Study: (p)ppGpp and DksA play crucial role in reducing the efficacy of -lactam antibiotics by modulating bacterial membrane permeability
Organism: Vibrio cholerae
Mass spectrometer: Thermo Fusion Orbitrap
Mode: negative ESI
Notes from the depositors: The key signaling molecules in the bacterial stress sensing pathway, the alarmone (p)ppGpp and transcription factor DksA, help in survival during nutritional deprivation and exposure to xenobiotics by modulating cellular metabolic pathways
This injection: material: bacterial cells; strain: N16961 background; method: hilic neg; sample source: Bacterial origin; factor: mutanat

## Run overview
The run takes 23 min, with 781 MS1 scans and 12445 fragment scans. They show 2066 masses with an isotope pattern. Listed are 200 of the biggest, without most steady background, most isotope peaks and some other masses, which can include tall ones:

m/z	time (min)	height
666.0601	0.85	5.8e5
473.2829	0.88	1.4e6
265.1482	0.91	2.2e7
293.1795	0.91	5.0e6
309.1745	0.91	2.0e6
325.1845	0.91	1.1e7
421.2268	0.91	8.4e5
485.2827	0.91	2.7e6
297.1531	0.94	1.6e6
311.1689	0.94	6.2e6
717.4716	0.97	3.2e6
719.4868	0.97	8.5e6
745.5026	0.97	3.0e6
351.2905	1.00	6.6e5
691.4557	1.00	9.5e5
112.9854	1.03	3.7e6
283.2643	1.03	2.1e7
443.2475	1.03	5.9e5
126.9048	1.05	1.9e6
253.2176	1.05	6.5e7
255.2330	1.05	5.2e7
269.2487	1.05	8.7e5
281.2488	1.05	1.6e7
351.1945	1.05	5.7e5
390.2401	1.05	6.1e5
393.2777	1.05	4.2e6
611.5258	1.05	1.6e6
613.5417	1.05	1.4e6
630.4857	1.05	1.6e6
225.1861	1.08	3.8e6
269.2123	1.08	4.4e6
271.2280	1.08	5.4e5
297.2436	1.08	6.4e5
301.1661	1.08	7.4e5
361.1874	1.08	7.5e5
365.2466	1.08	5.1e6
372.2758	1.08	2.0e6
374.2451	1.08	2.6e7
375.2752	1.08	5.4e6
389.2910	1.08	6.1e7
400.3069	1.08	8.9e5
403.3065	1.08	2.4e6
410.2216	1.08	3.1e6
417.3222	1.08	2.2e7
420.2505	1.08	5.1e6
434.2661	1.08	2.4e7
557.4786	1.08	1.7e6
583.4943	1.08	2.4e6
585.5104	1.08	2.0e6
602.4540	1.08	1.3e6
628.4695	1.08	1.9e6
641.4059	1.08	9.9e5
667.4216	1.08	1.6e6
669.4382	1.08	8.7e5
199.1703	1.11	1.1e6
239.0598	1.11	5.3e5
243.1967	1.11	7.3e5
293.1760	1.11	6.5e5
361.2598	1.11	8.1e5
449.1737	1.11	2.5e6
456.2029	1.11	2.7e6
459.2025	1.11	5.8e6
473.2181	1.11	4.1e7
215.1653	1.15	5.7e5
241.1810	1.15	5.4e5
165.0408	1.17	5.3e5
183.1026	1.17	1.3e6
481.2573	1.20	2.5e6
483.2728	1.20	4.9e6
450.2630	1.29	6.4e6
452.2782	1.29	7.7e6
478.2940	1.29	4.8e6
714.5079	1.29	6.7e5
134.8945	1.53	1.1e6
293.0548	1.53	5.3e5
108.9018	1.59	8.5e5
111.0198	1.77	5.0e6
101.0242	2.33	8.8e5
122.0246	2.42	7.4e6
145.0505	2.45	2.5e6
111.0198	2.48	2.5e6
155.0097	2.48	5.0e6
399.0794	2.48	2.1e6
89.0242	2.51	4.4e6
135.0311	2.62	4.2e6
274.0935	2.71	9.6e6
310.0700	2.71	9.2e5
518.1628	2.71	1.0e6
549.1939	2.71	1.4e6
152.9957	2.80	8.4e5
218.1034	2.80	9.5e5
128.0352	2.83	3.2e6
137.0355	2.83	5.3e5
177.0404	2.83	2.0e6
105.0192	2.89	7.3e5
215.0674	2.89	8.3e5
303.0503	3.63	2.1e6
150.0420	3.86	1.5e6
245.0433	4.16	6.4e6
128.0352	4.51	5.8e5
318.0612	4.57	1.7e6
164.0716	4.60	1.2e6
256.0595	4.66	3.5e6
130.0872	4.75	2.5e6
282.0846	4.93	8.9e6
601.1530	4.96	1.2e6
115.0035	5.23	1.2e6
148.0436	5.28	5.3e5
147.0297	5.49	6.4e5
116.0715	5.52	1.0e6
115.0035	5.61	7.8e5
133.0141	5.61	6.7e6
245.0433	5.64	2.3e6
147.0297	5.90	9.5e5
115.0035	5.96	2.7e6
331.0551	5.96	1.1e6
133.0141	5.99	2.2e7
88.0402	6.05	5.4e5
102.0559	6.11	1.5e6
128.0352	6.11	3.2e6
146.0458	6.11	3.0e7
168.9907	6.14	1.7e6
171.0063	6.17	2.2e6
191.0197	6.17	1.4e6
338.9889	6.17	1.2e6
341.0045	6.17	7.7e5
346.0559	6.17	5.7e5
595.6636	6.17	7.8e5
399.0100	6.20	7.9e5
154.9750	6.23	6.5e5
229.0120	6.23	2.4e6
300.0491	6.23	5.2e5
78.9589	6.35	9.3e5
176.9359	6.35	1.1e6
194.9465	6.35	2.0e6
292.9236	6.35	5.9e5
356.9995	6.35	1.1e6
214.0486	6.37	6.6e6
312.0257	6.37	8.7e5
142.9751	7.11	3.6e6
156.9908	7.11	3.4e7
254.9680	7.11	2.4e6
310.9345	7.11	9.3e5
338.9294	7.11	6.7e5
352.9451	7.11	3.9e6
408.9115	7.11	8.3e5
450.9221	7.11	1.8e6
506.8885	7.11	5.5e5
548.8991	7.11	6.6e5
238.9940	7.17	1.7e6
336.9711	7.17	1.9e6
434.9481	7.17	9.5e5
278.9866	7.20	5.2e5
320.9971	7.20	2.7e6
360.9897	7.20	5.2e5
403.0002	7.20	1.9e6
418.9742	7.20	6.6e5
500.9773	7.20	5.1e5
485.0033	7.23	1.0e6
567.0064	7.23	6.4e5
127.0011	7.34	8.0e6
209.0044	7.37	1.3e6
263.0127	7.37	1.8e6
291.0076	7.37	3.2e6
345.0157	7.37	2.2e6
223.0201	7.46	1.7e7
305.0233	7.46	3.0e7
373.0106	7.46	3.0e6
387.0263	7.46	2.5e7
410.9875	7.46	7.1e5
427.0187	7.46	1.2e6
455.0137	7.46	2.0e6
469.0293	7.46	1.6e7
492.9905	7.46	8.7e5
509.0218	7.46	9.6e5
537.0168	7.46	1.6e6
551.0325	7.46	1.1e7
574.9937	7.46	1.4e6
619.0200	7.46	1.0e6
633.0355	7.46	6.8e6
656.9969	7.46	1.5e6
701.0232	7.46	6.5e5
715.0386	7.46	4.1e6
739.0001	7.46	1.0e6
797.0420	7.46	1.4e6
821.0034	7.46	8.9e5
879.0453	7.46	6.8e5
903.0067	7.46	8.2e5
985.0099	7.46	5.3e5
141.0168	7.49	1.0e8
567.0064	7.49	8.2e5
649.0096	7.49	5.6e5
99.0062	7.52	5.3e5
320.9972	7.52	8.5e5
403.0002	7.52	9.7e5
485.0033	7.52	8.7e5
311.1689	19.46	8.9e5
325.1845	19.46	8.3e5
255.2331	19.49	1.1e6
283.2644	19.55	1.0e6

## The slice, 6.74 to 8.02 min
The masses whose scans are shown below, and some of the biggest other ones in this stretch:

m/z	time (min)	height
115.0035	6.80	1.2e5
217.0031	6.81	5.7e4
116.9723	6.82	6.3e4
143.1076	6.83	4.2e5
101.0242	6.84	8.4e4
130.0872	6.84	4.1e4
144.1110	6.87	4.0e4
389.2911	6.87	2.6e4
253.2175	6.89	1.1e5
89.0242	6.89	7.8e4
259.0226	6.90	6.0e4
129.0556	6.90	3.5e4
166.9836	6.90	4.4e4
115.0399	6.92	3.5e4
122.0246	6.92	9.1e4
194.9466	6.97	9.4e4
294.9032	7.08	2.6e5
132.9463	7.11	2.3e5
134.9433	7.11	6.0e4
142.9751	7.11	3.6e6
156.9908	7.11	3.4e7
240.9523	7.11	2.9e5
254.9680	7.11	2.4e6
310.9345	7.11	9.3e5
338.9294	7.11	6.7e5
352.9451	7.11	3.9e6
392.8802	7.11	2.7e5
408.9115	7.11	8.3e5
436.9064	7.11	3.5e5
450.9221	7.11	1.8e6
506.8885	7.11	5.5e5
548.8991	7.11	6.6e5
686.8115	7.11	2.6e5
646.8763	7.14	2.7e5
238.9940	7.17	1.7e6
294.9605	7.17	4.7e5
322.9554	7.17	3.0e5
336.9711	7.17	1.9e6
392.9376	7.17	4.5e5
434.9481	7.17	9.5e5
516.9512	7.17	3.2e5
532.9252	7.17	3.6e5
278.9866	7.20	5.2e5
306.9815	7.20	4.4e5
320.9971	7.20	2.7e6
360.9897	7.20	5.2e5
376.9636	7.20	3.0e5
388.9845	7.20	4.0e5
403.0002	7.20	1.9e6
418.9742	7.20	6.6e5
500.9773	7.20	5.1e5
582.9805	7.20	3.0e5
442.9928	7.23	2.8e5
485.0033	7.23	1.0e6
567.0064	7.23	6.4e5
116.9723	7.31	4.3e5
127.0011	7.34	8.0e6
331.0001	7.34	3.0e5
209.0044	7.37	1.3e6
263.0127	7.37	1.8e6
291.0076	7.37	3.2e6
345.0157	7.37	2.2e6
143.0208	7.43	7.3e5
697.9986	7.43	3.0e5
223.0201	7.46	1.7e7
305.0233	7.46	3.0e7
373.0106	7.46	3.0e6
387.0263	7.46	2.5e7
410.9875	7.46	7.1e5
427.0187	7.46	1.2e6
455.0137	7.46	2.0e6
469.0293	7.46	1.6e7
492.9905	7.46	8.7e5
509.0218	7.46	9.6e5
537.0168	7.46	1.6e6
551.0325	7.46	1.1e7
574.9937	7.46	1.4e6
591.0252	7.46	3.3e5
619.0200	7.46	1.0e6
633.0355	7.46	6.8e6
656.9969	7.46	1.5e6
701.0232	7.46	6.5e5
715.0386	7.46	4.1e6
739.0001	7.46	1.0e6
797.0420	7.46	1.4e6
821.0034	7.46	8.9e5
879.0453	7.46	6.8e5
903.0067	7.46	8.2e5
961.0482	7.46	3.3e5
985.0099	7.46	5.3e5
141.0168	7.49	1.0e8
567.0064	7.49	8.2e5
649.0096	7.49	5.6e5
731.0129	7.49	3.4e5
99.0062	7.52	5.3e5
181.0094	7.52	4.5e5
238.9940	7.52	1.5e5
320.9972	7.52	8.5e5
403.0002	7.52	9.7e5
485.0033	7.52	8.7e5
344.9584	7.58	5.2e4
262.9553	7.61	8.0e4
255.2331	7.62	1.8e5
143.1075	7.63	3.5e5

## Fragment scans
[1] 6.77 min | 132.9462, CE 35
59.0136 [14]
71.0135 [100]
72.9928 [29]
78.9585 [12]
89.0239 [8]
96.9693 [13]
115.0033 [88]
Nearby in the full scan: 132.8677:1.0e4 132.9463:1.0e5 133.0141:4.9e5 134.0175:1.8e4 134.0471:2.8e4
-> No confident formula. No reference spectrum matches. The spectrum may be mixed.

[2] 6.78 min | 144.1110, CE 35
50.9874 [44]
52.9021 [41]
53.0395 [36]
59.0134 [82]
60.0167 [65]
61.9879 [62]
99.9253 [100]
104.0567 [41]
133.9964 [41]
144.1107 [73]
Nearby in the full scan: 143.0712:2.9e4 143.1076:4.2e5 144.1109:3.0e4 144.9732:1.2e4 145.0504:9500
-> Ion formula C8H15O2-; adduct and structure open. The selected precursor is its M+1 isotope peak.

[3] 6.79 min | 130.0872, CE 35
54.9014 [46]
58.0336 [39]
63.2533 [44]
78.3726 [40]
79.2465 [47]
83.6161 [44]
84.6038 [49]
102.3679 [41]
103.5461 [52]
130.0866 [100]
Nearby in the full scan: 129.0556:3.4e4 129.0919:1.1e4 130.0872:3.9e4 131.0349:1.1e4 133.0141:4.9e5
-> Tentative composition C6H12NO2-. This scan alone may not settle the call. Some main peaks are unassigned, so the spectrum may be mixed.

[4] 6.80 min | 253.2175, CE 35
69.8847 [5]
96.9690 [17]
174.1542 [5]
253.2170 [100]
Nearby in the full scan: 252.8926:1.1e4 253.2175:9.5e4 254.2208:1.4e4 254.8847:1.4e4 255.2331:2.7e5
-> Tentative composition C16H29O2-.

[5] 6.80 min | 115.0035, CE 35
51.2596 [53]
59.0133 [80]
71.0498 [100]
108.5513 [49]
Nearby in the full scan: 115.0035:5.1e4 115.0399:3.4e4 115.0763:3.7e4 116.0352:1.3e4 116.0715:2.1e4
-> Tentative composition C4H3O4-. Some main peaks are unassigned, so the spectrum may be mixed. The spectrum may be mixed.

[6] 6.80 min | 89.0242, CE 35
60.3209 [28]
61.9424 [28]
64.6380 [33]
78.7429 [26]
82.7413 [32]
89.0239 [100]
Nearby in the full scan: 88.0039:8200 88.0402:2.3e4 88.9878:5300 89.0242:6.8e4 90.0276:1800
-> Tentative composition C3H5O3-. This scan alone may not settle the call. Some main peaks are unassigned, so the spectrum may be mixed.

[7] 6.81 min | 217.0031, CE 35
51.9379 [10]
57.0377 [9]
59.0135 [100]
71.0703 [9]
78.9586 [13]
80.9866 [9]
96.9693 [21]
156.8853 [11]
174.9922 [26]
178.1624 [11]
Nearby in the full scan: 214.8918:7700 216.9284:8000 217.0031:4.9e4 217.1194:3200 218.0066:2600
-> Losses from the precursor: C2H2O to 174.9922. Tentative formulas, best first: C4H11O6P2- 0.30. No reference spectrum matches.

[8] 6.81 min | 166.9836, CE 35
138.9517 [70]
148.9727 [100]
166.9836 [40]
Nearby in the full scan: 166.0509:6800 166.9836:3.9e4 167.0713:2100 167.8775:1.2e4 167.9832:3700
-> Reads as inorganic or metal-containing ion. This scan alone may not settle the call. (p = 0.78)

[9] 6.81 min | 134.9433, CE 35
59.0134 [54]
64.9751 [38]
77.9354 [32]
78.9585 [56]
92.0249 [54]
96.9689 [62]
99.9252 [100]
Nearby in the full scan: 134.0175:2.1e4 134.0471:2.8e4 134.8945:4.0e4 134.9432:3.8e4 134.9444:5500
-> Reads as inorganic or metal-containing ion. (p = 0.80) The spectrum may be mixed.

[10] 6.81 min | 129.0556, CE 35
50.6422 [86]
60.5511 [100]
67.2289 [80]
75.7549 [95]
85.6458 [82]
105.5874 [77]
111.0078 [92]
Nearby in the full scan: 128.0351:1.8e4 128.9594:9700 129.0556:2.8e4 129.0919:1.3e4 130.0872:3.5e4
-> Ion formula C6H9O3-; adduct and structure open. This scan alone may not settle the call. Some main peaks are unassigned, so the spectrum may be mixed. The spectrum may be mixed.

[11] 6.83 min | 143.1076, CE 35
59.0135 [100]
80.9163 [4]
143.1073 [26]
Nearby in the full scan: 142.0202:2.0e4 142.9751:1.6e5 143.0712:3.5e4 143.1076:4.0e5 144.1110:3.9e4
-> C8H15O2-; most likely C8H16O2 as [M-H]-. No structure assigned. (p = 0.84).
Assigned peaks:
- 143.1073 C8H15O2- precursor
- 59.0135 C2H3O2- (C6H12 lost)
Candidates for C8H16O2 [M-H]-, with the chance of each:
- octanoate, CCCCCCCC(=O)O: 9%
- Hexyl acetate, CCCCCCOC(C)=O: 6%
- 3,3-dimethylhexanoic acid, CCCC(C)(C)CC(=O)O: 3%
- oct-4-ene-1,2-diol, CCCC=CCC(O)CO: 3%
- 3,5-dimethylhexanoic acid, CC(C)CC(C)CC(=O)O: 3%
- none of these: 76%

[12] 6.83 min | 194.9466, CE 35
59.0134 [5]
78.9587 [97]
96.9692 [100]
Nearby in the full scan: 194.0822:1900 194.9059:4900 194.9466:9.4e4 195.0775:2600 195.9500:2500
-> Probably not a sample metabolite as such: salt cluster ion, C2H5O6PK-. (p = 0.93)

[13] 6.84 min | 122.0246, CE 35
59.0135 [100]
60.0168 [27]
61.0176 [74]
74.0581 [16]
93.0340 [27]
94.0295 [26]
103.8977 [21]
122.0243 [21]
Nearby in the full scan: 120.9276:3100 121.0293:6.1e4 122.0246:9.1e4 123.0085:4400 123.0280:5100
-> C6H4NO2-; most likely C6H5NO2 as [M-H]-. No structure assigned.

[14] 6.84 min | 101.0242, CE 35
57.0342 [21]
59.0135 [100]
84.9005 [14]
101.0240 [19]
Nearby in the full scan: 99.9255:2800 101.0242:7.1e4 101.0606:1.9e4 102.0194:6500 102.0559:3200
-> Tentative composition C4H5O3-. (p = 0.89).
Assigned peaks:
- 101.0240 C4H5O3- precursor
- 59.0135 C2H3O2- (C2H2O lost)
- 57.0342 C3H5O- (CO2 lost)

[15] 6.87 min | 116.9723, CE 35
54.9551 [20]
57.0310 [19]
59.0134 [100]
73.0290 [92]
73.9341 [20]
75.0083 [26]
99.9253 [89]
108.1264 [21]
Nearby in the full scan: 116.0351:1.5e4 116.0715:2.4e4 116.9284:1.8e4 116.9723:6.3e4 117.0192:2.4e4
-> No confident formula. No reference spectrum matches.

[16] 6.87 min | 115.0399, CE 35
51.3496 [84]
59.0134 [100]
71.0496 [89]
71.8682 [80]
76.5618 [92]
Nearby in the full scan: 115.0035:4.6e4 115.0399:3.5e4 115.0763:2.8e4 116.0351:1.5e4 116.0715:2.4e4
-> C5H7O3-; most likely C5H8O3 as [M-H]-. No structure assigned. The spectrum may be mixed.

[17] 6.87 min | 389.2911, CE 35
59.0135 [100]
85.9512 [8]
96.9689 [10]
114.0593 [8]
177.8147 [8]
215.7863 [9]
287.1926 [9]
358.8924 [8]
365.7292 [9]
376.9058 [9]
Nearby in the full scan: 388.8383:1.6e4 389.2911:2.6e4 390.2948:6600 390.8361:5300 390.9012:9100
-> Tentative composition C21H41O6-. (p = 0.68).
Assigned peaks:
- 59.0135 C2H3O2-

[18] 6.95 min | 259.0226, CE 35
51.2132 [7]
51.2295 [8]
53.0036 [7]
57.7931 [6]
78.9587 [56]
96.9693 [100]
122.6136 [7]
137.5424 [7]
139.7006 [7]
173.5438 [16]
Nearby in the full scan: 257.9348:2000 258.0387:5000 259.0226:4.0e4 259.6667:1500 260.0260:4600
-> C6H12O9P-; most likely C6H13O9P as [M-H]-. No structure assigned. (p = 0.97).
Assigned peaks:
- 96.9693 H2O4P- (C6H10O5 lost)
- 78.9587 O3P- (C6H12O6 lost)
- 53.0036 C3HO-

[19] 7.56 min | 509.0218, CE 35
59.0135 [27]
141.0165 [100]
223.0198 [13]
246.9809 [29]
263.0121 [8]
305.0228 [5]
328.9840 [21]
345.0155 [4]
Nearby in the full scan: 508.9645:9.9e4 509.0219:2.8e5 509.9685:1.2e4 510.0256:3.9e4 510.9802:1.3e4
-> Probably not a sample metabolite as such: salt cluster ion, C12H19O13Na6-. (p = 0.65)

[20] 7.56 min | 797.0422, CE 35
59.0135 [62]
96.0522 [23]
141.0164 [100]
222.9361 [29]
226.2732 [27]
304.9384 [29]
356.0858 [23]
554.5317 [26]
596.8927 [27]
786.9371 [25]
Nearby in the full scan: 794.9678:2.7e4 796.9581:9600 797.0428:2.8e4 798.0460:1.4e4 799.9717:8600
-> Probably not a sample metabolite as such: salt cluster ion, C20H30O20Na9-. This scan alone may not settle the call. (p = 0.80)

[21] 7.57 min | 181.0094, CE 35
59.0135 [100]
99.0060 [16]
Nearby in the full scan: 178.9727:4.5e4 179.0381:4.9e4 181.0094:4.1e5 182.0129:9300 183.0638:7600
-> Probably not a sample metabolite as such: salt cluster ion, C4H7O5Na2-. (p = 0.97)

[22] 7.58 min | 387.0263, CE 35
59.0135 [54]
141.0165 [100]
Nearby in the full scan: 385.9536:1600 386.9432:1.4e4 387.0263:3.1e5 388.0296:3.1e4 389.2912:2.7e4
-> Probably not a sample metabolite as such: salt cluster ion, C10H15O10Na4-. (p = 0.85)

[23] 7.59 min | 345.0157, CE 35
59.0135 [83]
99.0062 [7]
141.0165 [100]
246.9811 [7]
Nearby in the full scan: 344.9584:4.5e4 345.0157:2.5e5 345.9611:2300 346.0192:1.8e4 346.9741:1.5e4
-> Probably not a sample metabolite as such: salt cluster ion, C8H13O9Na4-. (p = 0.91)

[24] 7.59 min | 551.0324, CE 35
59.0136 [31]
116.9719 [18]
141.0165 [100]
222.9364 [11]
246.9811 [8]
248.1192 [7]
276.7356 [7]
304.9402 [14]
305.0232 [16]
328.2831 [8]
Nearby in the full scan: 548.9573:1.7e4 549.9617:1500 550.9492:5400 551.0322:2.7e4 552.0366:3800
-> Probably not a sample metabolite as such: salt cluster ion, C14H21O14Na6-. (p = 0.51)

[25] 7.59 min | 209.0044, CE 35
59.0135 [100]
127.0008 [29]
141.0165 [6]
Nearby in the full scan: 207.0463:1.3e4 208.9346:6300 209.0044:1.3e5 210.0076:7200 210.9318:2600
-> Probably not a sample metabolite as such: salt cluster ion, C5H7O6Na2-. (p = 0.97)

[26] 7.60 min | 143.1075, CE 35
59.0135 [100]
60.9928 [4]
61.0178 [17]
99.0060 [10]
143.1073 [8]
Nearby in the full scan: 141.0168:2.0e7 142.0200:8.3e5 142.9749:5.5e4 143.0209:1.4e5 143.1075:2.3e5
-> C8H15O2-; most likely C8H16O2 as [M-H]-. No structure assigned. This scan alone may not settle the call. (p = 0.74) The spectrum may be mixed.
Assigned peaks:
- 143.1073 C8H15O2- precursor
- 59.0135 C2H3O2- (C6H12 lost)
Candidates for C8H16O2 [M-H]-, with the chance of each:
- octanoate, CCCCCCCC(=O)O: 27%
- Hexyl acetate, CCCCCCOC(C)=O: 3%
- none of these: 70%

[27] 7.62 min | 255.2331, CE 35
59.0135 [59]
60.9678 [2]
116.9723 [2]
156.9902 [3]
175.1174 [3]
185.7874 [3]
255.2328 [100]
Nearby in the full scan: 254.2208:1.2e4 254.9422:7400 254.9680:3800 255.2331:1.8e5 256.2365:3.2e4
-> C16H31O2-; most likely C16H32O2 as [M-H]-. No structure assigned. This scan alone may not settle the call. (p = 0.79).
Assigned peaks:
- 255.2328 C16H31O2- precursor
- 59.0135 C2H3O2- (C14H28 lost)
Candidates for C16H32O2 [M-H]-, with the chance of each:
- Tetradecyl acetate, CCCCCCCCCCCCCCOC(C)=O: 9%
- tetradecan-2-yl acetate, CCCCCCCCCCCCC(C)OC(C)=O: 3%
- none of these: 88%

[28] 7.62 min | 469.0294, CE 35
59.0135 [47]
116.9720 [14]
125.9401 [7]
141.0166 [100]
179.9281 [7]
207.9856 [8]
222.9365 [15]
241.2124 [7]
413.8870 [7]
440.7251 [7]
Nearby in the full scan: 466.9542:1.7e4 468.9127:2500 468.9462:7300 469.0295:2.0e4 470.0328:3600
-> Probably not a sample metabolite as such: salt cluster ion, C12H18O12Na5-. (p = 0.92)

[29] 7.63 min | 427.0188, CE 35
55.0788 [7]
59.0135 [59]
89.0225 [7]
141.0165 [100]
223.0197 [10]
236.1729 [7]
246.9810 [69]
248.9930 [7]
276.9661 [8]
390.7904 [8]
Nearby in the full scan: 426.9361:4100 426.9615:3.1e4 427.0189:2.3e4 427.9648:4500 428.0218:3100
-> Probably not a sample metabolite as such: salt cluster ion, C10H16O11Na5-. (p = 0.88) The spectrum may be mixed.

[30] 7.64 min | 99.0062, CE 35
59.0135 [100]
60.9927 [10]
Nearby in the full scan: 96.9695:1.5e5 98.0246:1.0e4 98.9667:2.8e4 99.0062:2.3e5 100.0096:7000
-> Probably not a sample metabolite as such: salt cluster ion, C2H4O3Na-. This scan alone may not settle the call. (p = 0.95)

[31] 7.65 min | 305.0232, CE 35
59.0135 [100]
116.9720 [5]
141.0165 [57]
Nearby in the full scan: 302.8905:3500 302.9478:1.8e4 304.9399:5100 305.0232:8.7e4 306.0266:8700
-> Probably not a sample metabolite as such: salt cluster ion, C8H12O8Na3-. This scan alone may not settle the call. (p = 0.95)

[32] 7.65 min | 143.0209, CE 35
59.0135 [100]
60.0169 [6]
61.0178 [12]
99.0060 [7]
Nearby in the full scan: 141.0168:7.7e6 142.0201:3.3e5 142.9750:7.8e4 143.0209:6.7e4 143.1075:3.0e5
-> Tentative composition C3H3N4O3-. (p = 0.58) The spectrum may be mixed.

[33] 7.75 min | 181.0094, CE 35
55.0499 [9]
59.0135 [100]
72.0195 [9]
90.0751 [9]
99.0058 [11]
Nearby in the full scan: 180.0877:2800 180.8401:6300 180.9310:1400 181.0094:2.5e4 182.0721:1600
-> Probably not a sample metabolite as such: salt cluster ion, C4H7O5Na2-. (p = 0.97)

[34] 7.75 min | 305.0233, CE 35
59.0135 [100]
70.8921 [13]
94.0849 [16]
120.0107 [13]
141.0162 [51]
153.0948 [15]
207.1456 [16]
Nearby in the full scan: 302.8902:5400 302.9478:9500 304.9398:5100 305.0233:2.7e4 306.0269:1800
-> Probably not a sample metabolite as such: salt cluster ion, C8H12O8Na3-. (p = 0.96)

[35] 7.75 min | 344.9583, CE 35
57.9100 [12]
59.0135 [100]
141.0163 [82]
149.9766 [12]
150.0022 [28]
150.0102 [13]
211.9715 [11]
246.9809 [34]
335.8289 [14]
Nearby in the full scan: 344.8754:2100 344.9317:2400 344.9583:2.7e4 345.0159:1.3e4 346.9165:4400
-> Losses from the precursor: H3PO4 to 246.9809. No confident formula. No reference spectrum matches.

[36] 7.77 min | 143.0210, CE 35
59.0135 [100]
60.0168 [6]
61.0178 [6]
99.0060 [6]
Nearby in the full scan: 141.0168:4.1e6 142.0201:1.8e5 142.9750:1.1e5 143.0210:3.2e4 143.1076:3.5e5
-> Tentative composition C3H3N4O3-. (p = 0.58) The spectrum may be mixed.

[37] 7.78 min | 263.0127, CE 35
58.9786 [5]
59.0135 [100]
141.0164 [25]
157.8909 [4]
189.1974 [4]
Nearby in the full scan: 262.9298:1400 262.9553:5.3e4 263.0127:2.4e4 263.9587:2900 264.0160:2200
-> Probably not a sample metabolite as such: salt cluster ion, C6H10O7Na3-. This scan alone may not settle the call. (p = 0.94) The spectrum may be mixed.

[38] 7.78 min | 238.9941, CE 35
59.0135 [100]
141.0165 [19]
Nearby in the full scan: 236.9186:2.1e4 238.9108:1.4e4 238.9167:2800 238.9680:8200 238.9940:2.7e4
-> Probably not a sample metabolite as such: salt cluster ion, C4H9O8PNa-. (p = 0.97)

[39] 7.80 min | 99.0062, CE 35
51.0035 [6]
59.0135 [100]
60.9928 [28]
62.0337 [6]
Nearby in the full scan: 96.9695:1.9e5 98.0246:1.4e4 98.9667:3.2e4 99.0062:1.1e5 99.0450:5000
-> Probably not a sample metabolite as such: salt cluster ion, C2H4O3Na-. This scan alone may not settle the call. (p = 0.95)

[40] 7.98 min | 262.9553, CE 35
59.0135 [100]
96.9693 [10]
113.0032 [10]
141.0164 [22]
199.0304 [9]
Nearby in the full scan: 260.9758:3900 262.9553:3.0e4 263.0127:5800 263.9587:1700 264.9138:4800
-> Probably not a sample metabolite as such: salt cluster ion, C4H4O6ClF3Na-. (p = 0.97)

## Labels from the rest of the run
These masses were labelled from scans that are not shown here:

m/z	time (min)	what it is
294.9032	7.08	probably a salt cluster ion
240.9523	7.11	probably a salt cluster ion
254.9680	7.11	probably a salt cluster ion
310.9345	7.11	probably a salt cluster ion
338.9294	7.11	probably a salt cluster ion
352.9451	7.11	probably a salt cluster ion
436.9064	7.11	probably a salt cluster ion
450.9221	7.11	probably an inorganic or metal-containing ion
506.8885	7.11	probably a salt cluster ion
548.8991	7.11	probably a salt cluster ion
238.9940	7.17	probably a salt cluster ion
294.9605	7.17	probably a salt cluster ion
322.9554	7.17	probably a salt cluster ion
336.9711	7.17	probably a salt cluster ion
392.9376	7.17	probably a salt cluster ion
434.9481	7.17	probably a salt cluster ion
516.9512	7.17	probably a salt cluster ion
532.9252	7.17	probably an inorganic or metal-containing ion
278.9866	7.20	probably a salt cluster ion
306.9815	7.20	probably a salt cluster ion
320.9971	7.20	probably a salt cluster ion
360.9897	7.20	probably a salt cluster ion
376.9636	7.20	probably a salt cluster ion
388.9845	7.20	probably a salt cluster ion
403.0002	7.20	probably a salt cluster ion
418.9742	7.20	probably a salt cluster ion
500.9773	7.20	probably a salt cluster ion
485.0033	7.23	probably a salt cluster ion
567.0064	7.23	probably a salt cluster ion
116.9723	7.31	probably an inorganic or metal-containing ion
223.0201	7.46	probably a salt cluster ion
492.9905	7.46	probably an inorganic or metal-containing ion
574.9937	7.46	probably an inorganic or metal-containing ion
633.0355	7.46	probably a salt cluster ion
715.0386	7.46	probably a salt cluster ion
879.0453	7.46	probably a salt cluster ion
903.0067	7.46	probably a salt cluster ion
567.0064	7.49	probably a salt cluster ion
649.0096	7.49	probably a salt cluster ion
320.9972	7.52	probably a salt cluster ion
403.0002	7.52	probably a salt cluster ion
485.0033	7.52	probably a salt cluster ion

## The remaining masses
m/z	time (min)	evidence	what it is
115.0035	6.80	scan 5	tentatively C4H3O4- (the spectrum may be mixed)
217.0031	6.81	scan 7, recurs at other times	not assigned (perhaps background, or a peak's tail)
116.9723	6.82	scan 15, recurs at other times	not assigned (perhaps background, or a peak's tail)
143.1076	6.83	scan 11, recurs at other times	probably C8H16O2 [M-H]- (perhaps background, or a peak's tail)
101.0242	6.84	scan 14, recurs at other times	tentatively C4H5O3- (perhaps background, or a peak's tail)
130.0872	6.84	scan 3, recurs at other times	tentatively C6H12NO2- (the spectrum may be mixed) (perhaps background, or a peak's tail)
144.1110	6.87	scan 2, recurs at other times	perhaps an isotope peak of C8H15O2- (perhaps background, or a peak's tail)
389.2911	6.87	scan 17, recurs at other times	tentatively C21H41O6- (perhaps background, or a peak's tail)
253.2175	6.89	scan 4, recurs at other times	tentatively C16H29O2- (perhaps background, or a peak's tail)
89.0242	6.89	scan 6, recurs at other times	tentatively C3H5O3- (the spectrum may be mixed) (perhaps background, or a peak's tail)
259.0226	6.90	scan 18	probably C6H13O9P [M-H]-
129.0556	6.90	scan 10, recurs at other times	probably C6H9O3- (the spectrum may be mixed) (perhaps background, or a peak's tail)
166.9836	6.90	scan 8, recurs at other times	probably an inorganic or metal-containing ion (perhaps background, or a peak's tail)
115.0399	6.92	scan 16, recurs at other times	probably C5H8O3 [M-H]- (the spectrum may be mixed) (perhaps background, or a peak's tail)
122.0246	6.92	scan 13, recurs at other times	probably C6H5NO2 [M-H]- (perhaps background, or a peak's tail)
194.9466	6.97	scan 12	probably a salt cluster ion
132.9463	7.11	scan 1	not assigned
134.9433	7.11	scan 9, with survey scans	probably an isotope peak of 132.9463
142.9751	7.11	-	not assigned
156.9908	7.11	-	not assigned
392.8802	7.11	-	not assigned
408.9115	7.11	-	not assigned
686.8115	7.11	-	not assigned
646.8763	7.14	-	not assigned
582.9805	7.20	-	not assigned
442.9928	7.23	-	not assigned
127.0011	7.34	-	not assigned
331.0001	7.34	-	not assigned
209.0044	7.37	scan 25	probably a salt cluster ion
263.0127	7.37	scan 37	probably a salt cluster ion
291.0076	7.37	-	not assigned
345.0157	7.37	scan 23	probably a salt cluster ion
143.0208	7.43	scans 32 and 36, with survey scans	probably an isotope peak of 141.0168, and not the ion that its scan alone suggests
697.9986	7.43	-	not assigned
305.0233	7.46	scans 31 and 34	probably a salt cluster ion
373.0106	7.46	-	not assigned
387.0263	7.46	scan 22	probably a salt cluster ion
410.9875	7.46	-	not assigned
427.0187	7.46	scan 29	probably a salt cluster ion
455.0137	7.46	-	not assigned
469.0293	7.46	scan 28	probably a salt cluster ion
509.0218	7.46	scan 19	probably a salt cluster ion
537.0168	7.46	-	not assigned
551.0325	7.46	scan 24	probably a salt cluster ion
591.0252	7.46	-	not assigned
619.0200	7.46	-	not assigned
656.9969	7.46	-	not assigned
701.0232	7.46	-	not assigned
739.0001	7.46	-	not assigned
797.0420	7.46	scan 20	probably a salt cluster ion
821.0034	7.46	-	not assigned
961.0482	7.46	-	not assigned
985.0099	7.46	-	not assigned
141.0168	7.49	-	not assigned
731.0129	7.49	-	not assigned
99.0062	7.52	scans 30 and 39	probably a salt cluster ion
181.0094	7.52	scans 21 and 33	probably a salt cluster ion
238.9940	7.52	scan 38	probably a salt cluster ion
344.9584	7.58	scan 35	not assigned
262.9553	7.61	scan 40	probably a salt cluster ion
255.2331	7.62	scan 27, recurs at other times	probably C16H32O2 [M-H]- (perhaps background, or a peak's tail)
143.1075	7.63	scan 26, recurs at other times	probably C8H16O2 [M-H]- (the spectrum may be mixed) (perhaps background, or a peak's tail)